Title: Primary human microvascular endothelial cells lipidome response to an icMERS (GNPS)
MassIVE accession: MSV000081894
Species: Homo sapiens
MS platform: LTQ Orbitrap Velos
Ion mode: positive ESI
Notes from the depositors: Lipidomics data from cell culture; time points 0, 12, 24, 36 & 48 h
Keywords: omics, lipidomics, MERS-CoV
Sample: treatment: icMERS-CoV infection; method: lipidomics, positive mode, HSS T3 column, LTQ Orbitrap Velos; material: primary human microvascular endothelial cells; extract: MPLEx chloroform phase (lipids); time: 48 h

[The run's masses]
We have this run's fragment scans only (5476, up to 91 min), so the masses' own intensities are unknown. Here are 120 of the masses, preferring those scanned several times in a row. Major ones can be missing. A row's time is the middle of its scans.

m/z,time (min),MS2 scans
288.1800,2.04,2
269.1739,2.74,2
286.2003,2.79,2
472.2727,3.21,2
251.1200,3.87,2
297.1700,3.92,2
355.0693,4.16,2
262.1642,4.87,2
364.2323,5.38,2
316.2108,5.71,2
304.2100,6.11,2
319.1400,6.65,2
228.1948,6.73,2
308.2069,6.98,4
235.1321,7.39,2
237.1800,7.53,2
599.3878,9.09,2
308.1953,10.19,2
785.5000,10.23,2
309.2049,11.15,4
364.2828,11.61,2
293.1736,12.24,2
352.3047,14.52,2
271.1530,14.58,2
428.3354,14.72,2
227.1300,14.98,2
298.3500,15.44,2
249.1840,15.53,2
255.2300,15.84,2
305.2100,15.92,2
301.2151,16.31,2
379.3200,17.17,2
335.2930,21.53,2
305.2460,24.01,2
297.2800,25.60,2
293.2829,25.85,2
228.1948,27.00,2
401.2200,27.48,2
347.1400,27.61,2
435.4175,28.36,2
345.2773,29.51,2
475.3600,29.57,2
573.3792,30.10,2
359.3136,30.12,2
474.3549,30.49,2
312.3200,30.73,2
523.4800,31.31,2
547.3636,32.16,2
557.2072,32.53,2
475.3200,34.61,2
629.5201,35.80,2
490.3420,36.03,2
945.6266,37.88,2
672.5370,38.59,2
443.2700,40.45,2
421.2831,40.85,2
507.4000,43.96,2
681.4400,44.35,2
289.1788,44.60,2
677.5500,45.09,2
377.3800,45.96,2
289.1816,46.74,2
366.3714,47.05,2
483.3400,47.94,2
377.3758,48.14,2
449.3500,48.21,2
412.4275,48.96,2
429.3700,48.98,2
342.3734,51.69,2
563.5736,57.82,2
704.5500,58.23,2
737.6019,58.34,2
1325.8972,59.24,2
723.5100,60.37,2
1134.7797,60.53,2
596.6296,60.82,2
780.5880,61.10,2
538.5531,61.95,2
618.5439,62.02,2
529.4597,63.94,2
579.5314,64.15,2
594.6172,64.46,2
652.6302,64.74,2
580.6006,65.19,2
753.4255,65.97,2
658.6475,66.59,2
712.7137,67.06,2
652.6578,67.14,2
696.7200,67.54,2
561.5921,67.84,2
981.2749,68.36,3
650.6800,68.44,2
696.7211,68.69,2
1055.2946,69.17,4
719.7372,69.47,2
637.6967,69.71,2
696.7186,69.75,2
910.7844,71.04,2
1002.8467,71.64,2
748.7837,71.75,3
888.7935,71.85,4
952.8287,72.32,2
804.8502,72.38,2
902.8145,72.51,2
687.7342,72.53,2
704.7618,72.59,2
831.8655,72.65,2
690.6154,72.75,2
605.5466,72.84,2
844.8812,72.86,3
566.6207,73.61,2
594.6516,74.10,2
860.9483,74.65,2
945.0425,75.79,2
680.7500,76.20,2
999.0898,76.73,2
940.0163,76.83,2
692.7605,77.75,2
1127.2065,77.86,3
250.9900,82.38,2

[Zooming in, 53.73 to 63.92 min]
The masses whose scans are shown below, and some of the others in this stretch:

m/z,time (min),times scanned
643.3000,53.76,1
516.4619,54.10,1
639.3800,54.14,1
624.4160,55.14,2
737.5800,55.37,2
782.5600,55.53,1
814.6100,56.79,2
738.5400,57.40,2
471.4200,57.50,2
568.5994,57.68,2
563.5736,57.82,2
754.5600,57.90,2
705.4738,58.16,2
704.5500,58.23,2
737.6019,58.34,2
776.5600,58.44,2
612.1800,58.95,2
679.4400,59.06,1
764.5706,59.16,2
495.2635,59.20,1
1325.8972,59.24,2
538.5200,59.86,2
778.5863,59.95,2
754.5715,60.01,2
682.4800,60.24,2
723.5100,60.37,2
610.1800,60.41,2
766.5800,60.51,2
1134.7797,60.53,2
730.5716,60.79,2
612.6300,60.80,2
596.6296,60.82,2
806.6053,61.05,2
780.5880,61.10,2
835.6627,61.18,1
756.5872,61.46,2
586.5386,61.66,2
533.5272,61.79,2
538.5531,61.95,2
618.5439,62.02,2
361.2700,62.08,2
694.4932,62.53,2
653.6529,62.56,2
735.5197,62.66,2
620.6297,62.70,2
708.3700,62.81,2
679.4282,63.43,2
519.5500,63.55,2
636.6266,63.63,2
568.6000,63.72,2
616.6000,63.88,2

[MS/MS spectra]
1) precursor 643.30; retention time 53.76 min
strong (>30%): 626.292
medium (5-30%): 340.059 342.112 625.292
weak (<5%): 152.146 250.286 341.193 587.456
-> Formula: undetermined. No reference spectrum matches.

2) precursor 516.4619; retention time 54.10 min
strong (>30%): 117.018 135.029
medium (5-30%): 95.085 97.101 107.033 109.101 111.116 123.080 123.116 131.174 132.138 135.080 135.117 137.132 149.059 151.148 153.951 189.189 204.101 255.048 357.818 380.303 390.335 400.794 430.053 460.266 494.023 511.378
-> Low-mass fragments fit 151.148 C11H19+, 137.132 C10H17+, 135.117 C10H15+, 132.138 C7H18NO+, 123.116 C9H15+, 111.116 C8H15+, 109.101 C8H13+, 107.033 C3H7O4+, 97.101 C7H13+, 95.085 C7H11+. Formula: undetermined. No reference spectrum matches.

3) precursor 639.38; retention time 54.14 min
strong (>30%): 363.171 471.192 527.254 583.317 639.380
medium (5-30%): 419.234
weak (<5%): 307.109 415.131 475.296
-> Formula: undetermined. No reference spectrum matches.

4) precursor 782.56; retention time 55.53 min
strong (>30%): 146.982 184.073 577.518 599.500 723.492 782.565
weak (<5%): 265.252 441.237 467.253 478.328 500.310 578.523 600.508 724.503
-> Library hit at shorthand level: PC 34:1 | C42H82NO8P | [M+Na]+. (phosphatidylcholine).
Annotated peaks: 782.565 C42H82NNaO8P+ (precursor); 723.492 C39H73NaO8P+; 146.982 C2H5NaO4P+

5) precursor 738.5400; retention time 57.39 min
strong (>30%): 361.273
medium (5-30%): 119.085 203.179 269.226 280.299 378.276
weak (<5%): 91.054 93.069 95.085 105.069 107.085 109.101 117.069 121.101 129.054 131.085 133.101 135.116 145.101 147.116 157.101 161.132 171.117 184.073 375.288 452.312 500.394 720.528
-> [M+H]+ of C42H76NO7P. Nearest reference: PE O-37:5; the fit is partial. Sum composition; the individual chains are not resolved. Compound class: ether phosphatidylethanolamine.
Annotated peaks: 378.276 C19H41NO4P+; 361.273 C23H37O3+; 280.299 C19H38N+; 269.226 C20H29+; 171.117 C13H15+; 133.101 C10H13+; 117.069 C9H9+; 91.054 C7H7+

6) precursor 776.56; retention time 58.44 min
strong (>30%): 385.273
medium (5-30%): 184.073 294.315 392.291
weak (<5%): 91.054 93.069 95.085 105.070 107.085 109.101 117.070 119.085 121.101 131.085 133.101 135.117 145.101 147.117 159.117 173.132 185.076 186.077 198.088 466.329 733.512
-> PE O-40:7, C45H78NO7P, [M+H]+ (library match). Belongs to ether phosphatidylethanolamine.
Annotated peaks: 733.512 C43H74O7P+; 385.273 C25H37O3+; 294.315 C20H40N+; 184.073 C5H15NO4P+; 173.132 C13H17+; 159.117 C12H15+; 147.117 C11H15+; 145.101 C11H13+; 135.117 C10H15+; 133.101 C10H13+; 131.085 C10H11+; 121.101 C9H13+; 119.085 C9H11+; 117.070 C9H9+; 109.101 C8H13+; 107.085 C8H11+; 105.070 C8H9+; 95.085 C7H11+; 93.069 C7H9+; 91.054 C7H7+

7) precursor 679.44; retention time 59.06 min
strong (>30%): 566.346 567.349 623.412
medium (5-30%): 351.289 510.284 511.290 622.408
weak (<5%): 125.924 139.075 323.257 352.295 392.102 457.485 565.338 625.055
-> Formula: undetermined. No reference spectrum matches.

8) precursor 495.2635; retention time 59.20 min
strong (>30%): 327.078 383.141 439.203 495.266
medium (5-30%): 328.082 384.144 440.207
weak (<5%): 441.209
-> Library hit: Tris(tert-butylphenyl) phosphate; C30H39O4P; [M+H]+; CC(C)(C)c1ccccc1OP(=O)(Oc1ccccc1C(C)(C)C)Oc1ccccc1C(C)(C)C.
Annotated peaks: 495.266 C30H40O4P+ (precursor); 439.203 C26H32O4P+; 383.141 C22H24O4P+; 327.078 C18H16O4P+

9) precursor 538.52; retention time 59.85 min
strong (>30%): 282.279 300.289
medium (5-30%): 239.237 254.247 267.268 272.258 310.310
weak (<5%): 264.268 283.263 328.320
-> Formula: undetermined. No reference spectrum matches.

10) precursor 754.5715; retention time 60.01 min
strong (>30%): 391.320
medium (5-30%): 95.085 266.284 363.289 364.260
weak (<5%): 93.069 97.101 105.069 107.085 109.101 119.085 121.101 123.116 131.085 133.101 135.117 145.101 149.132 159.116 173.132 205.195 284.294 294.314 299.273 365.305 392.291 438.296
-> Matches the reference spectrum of PE O-38:4: C43H80NO7P, ion [M+H]+. Class: ether phosphatidylethanolamine.
Annotated peaks: 391.320 C25H43O3+; 365.305 C23H41O3+; 364.260 C18H39NO4P+; 363.289 C23H39O3+; 299.273 C22H35+; 294.314 C20H40N+; 266.284 C18H36N+; 205.195 C15H25+; 173.132 C13H17+; 159.116 C12H15+; 149.132 C11H17+; 145.101 C11H13+; 135.117 C10H15+; 133.101 C10H13+; 131.085 C10H11+; 123.116 C9H15+; 121.101 C9H13+; 119.085 C9H11+; 109.101 C8H13+; 107.085 C8H11+; 105.069 C8H9+; 97.101 C7H13+; 95.085 C7H11+; 93.069 C7H9+

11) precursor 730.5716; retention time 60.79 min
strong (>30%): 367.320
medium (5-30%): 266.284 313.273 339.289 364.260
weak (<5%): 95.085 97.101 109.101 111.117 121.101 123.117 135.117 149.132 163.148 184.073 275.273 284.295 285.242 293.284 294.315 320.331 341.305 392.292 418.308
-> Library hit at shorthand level: PE O-36:2 | C41H80NO7P | [M+H]+. Class: ether phosphatidylethanolamine.
Annotated peaks: 418.308 C22H45NO4P+; 367.320 C23H43O3+; 341.305 C21H41O3+; 339.289 C21H39O3+; 313.273 C19H37O3+; 294.315 C20H40N+; 293.284 C20H37O+; 284.295 C18H38NO+; 275.273 C20H35+; 266.284 C18H36N+; 184.073 C5H15NO4P+; 163.148 C12H19+; 149.132 C11H17+; 135.117 C10H15+; 123.117 C9H15+; 121.101 C9H13+; 111.117 C8H15+; 109.101 C8H13+; 97.101 C7H13+; 95.085 C7H11+

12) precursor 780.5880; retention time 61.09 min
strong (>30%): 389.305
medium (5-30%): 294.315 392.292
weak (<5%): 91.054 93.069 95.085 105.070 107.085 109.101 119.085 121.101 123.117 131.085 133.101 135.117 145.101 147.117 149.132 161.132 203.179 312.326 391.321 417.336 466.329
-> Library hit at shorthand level: PE O-40:5 | C45H82NO7P | [M+H]+. (ether phosphatidylethanolamine).
Annotated peaks: 466.329 C23H49NO6P+; 389.305 C25H41O3+; 312.326 C20H42NO+; 294.315 C20H40N+; 203.179 C15H23+; 161.132 C12H17+; 149.132 C11H17+; 147.117 C11H15+; 145.101 C11H13+; 135.117 C10H15+; 133.101 C10H13+; 131.085 C10H11+; 123.117 C9H15+; 121.101 C9H13+; 119.085 C9H11+; 109.101 C8H13+; 107.085 C8H11+; 105.070 C8H9+; 95.085 C7H11+; 93.069 C7H9+; 91.054 C7H7+

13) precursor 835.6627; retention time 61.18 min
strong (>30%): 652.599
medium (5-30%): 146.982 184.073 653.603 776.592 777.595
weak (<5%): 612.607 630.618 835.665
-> C47H93N2O6P, seen as [M+Na]+: SM 42:2;O2. (sphingomyelin).
Annotated peaks: 835.665 C47H93N2NaO6P+ (precursor); 776.592 C44H84NNaO6P+

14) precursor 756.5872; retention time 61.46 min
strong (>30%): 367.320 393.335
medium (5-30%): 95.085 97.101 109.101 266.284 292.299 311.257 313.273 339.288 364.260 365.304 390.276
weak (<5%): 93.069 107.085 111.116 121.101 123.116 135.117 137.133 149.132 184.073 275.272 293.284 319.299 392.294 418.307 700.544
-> Level 3: C43H82NO7P | [M+H]+ | PE O-38:3 or isomer. Compound class: ether phosphatidylethanolamine.
Annotated peaks: 393.335 C25H45O3+; 367.320 C23H43O3+; 339.288 C21H39O3+; 311.257 C19H35O3+; 293.284 C20H37O+; 292.299 C20H38N+; 123.116 C9H15+; 107.085 C8H11+; 97.101 C7H13+; 95.085 C7H11+; 93.069 C7H9+

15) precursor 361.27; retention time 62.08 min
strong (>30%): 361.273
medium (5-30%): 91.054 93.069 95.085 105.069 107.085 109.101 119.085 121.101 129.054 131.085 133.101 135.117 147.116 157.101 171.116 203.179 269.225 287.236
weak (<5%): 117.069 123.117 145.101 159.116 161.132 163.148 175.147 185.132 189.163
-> Low-mass fragments fit 163.148 C12H19+, 161.132 C12H17+, 159.116 C12H15+, 157.101 C12H13+, 147.116 C11H15+, 145.101 C11H13+, 135.117 C10H15+, 133.101 C10H13+, 131.085 C10H11+, 123.117 C9H15+, 121.101 C9H13+, 119.085 C9H11+, 117.069 C9H9+, 109.101 C8H13+, 107.085 C8H11+, 105.069 C8H9+, 95.085 C7H11+, 93.069 C7H9+, 91.054 C7H7+. Commonly read as 91.054 (benzyl or tropylium), though other structures fit. Formula: undetermined. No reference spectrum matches.

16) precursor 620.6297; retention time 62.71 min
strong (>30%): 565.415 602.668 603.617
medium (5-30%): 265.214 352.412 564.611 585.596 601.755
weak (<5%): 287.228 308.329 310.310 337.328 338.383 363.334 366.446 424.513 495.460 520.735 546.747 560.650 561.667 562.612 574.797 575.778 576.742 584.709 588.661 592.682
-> Reads as inorganic or metal-containing ion. Estimated probability 0.65.

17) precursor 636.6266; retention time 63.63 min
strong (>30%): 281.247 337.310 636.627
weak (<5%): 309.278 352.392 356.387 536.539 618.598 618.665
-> Formula: undetermined. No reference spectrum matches.

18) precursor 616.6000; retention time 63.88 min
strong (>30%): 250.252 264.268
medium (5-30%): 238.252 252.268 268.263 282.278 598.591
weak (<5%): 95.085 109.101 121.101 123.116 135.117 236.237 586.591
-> Lipid: Cer 41:2;O2 (C41H79NO3, [M+H-H2O]+).
Annotated peaks: 598.591 C41H76NO+; 282.278 C18H36NO+; 268.263 C17H34NO+; 264.268 C18H34N+; 252.268 C17H34N+; 250.252 C17H32N+; 238.252 C16H32N+

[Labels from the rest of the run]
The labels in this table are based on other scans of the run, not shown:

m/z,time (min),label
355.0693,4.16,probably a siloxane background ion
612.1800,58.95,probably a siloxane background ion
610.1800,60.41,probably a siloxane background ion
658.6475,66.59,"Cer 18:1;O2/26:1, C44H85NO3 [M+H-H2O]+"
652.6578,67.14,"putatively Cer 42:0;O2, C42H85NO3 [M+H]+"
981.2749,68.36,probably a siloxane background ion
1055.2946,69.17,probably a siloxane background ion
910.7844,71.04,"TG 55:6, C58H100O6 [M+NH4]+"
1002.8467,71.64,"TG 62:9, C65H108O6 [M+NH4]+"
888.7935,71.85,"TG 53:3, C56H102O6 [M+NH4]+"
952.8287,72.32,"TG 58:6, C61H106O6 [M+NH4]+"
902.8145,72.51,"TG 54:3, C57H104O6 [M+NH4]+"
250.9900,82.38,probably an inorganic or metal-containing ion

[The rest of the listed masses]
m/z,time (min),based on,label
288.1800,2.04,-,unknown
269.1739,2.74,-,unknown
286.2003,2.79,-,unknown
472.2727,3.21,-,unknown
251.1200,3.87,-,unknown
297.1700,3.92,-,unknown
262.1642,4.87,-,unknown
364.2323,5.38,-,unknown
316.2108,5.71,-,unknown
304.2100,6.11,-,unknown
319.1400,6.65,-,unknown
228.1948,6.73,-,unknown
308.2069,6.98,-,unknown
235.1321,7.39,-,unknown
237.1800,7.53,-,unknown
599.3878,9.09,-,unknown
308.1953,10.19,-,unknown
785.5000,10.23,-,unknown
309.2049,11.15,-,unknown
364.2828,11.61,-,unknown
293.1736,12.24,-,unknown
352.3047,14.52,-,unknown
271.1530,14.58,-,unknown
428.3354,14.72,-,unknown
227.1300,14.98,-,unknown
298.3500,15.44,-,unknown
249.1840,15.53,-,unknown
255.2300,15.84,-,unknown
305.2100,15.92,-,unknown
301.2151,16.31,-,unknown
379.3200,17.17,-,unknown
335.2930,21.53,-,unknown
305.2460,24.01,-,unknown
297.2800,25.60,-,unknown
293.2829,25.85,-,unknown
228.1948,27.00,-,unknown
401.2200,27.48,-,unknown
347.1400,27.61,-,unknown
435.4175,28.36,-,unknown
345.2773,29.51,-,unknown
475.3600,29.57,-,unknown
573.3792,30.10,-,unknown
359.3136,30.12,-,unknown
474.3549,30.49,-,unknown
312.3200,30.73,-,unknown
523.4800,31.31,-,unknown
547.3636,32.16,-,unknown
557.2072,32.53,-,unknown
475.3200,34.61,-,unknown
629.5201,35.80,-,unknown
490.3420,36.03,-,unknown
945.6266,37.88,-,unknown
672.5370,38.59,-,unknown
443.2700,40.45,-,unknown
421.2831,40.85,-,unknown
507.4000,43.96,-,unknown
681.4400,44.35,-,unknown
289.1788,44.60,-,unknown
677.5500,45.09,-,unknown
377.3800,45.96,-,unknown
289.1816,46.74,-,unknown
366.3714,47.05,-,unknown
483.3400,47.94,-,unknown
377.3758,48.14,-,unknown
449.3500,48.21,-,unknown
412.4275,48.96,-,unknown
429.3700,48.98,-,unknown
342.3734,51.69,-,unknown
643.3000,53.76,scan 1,unknown
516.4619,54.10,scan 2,unknown
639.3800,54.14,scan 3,unknown
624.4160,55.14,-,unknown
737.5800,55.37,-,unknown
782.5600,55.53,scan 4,"putatively PC 34:1, C42H82NO8P [M+Na]+"
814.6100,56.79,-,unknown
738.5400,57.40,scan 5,"tentatively PE O-37:5 or an isomer, C42H76NO7P [M+H]+"
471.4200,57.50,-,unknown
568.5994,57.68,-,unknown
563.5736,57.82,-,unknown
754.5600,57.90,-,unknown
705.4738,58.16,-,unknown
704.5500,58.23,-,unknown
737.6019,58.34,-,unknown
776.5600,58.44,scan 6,"putatively PE O-40:7, C45H78NO7P [M+H]+"
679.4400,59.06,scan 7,unknown
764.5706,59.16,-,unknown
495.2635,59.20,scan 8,"putatively Tris(tert-butylphenyl) phosphate, C30H39O4P [M+H]+, usually a lab contaminant"
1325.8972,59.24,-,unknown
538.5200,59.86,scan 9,unknown
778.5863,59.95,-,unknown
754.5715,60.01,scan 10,"putatively PE O-38:4, C43H80NO7P [M+H]+"
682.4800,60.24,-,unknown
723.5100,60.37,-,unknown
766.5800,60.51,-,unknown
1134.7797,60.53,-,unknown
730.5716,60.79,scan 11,"putatively PE O-36:2, C41H80NO7P [M+H]+"
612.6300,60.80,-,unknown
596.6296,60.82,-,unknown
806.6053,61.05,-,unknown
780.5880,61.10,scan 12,"putatively PE O-40:5, C45H82NO7P [M+H]+"
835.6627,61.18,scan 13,"putatively SM 42:2;O2, C47H93N2O6P [M+Na]+"
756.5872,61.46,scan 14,"tentatively PE O-38:3 or an isomer, C43H82NO7P [M+H]+"
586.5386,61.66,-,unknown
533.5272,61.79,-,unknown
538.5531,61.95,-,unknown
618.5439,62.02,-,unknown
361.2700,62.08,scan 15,unknown
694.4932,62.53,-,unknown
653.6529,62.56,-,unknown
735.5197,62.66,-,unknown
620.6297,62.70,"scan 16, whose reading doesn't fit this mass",unknown
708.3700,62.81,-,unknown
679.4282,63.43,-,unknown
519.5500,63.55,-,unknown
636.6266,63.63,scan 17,unknown
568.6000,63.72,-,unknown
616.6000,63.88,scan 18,"Cer 41:2;O2, C41H79NO3 [M+H-H2O]+"
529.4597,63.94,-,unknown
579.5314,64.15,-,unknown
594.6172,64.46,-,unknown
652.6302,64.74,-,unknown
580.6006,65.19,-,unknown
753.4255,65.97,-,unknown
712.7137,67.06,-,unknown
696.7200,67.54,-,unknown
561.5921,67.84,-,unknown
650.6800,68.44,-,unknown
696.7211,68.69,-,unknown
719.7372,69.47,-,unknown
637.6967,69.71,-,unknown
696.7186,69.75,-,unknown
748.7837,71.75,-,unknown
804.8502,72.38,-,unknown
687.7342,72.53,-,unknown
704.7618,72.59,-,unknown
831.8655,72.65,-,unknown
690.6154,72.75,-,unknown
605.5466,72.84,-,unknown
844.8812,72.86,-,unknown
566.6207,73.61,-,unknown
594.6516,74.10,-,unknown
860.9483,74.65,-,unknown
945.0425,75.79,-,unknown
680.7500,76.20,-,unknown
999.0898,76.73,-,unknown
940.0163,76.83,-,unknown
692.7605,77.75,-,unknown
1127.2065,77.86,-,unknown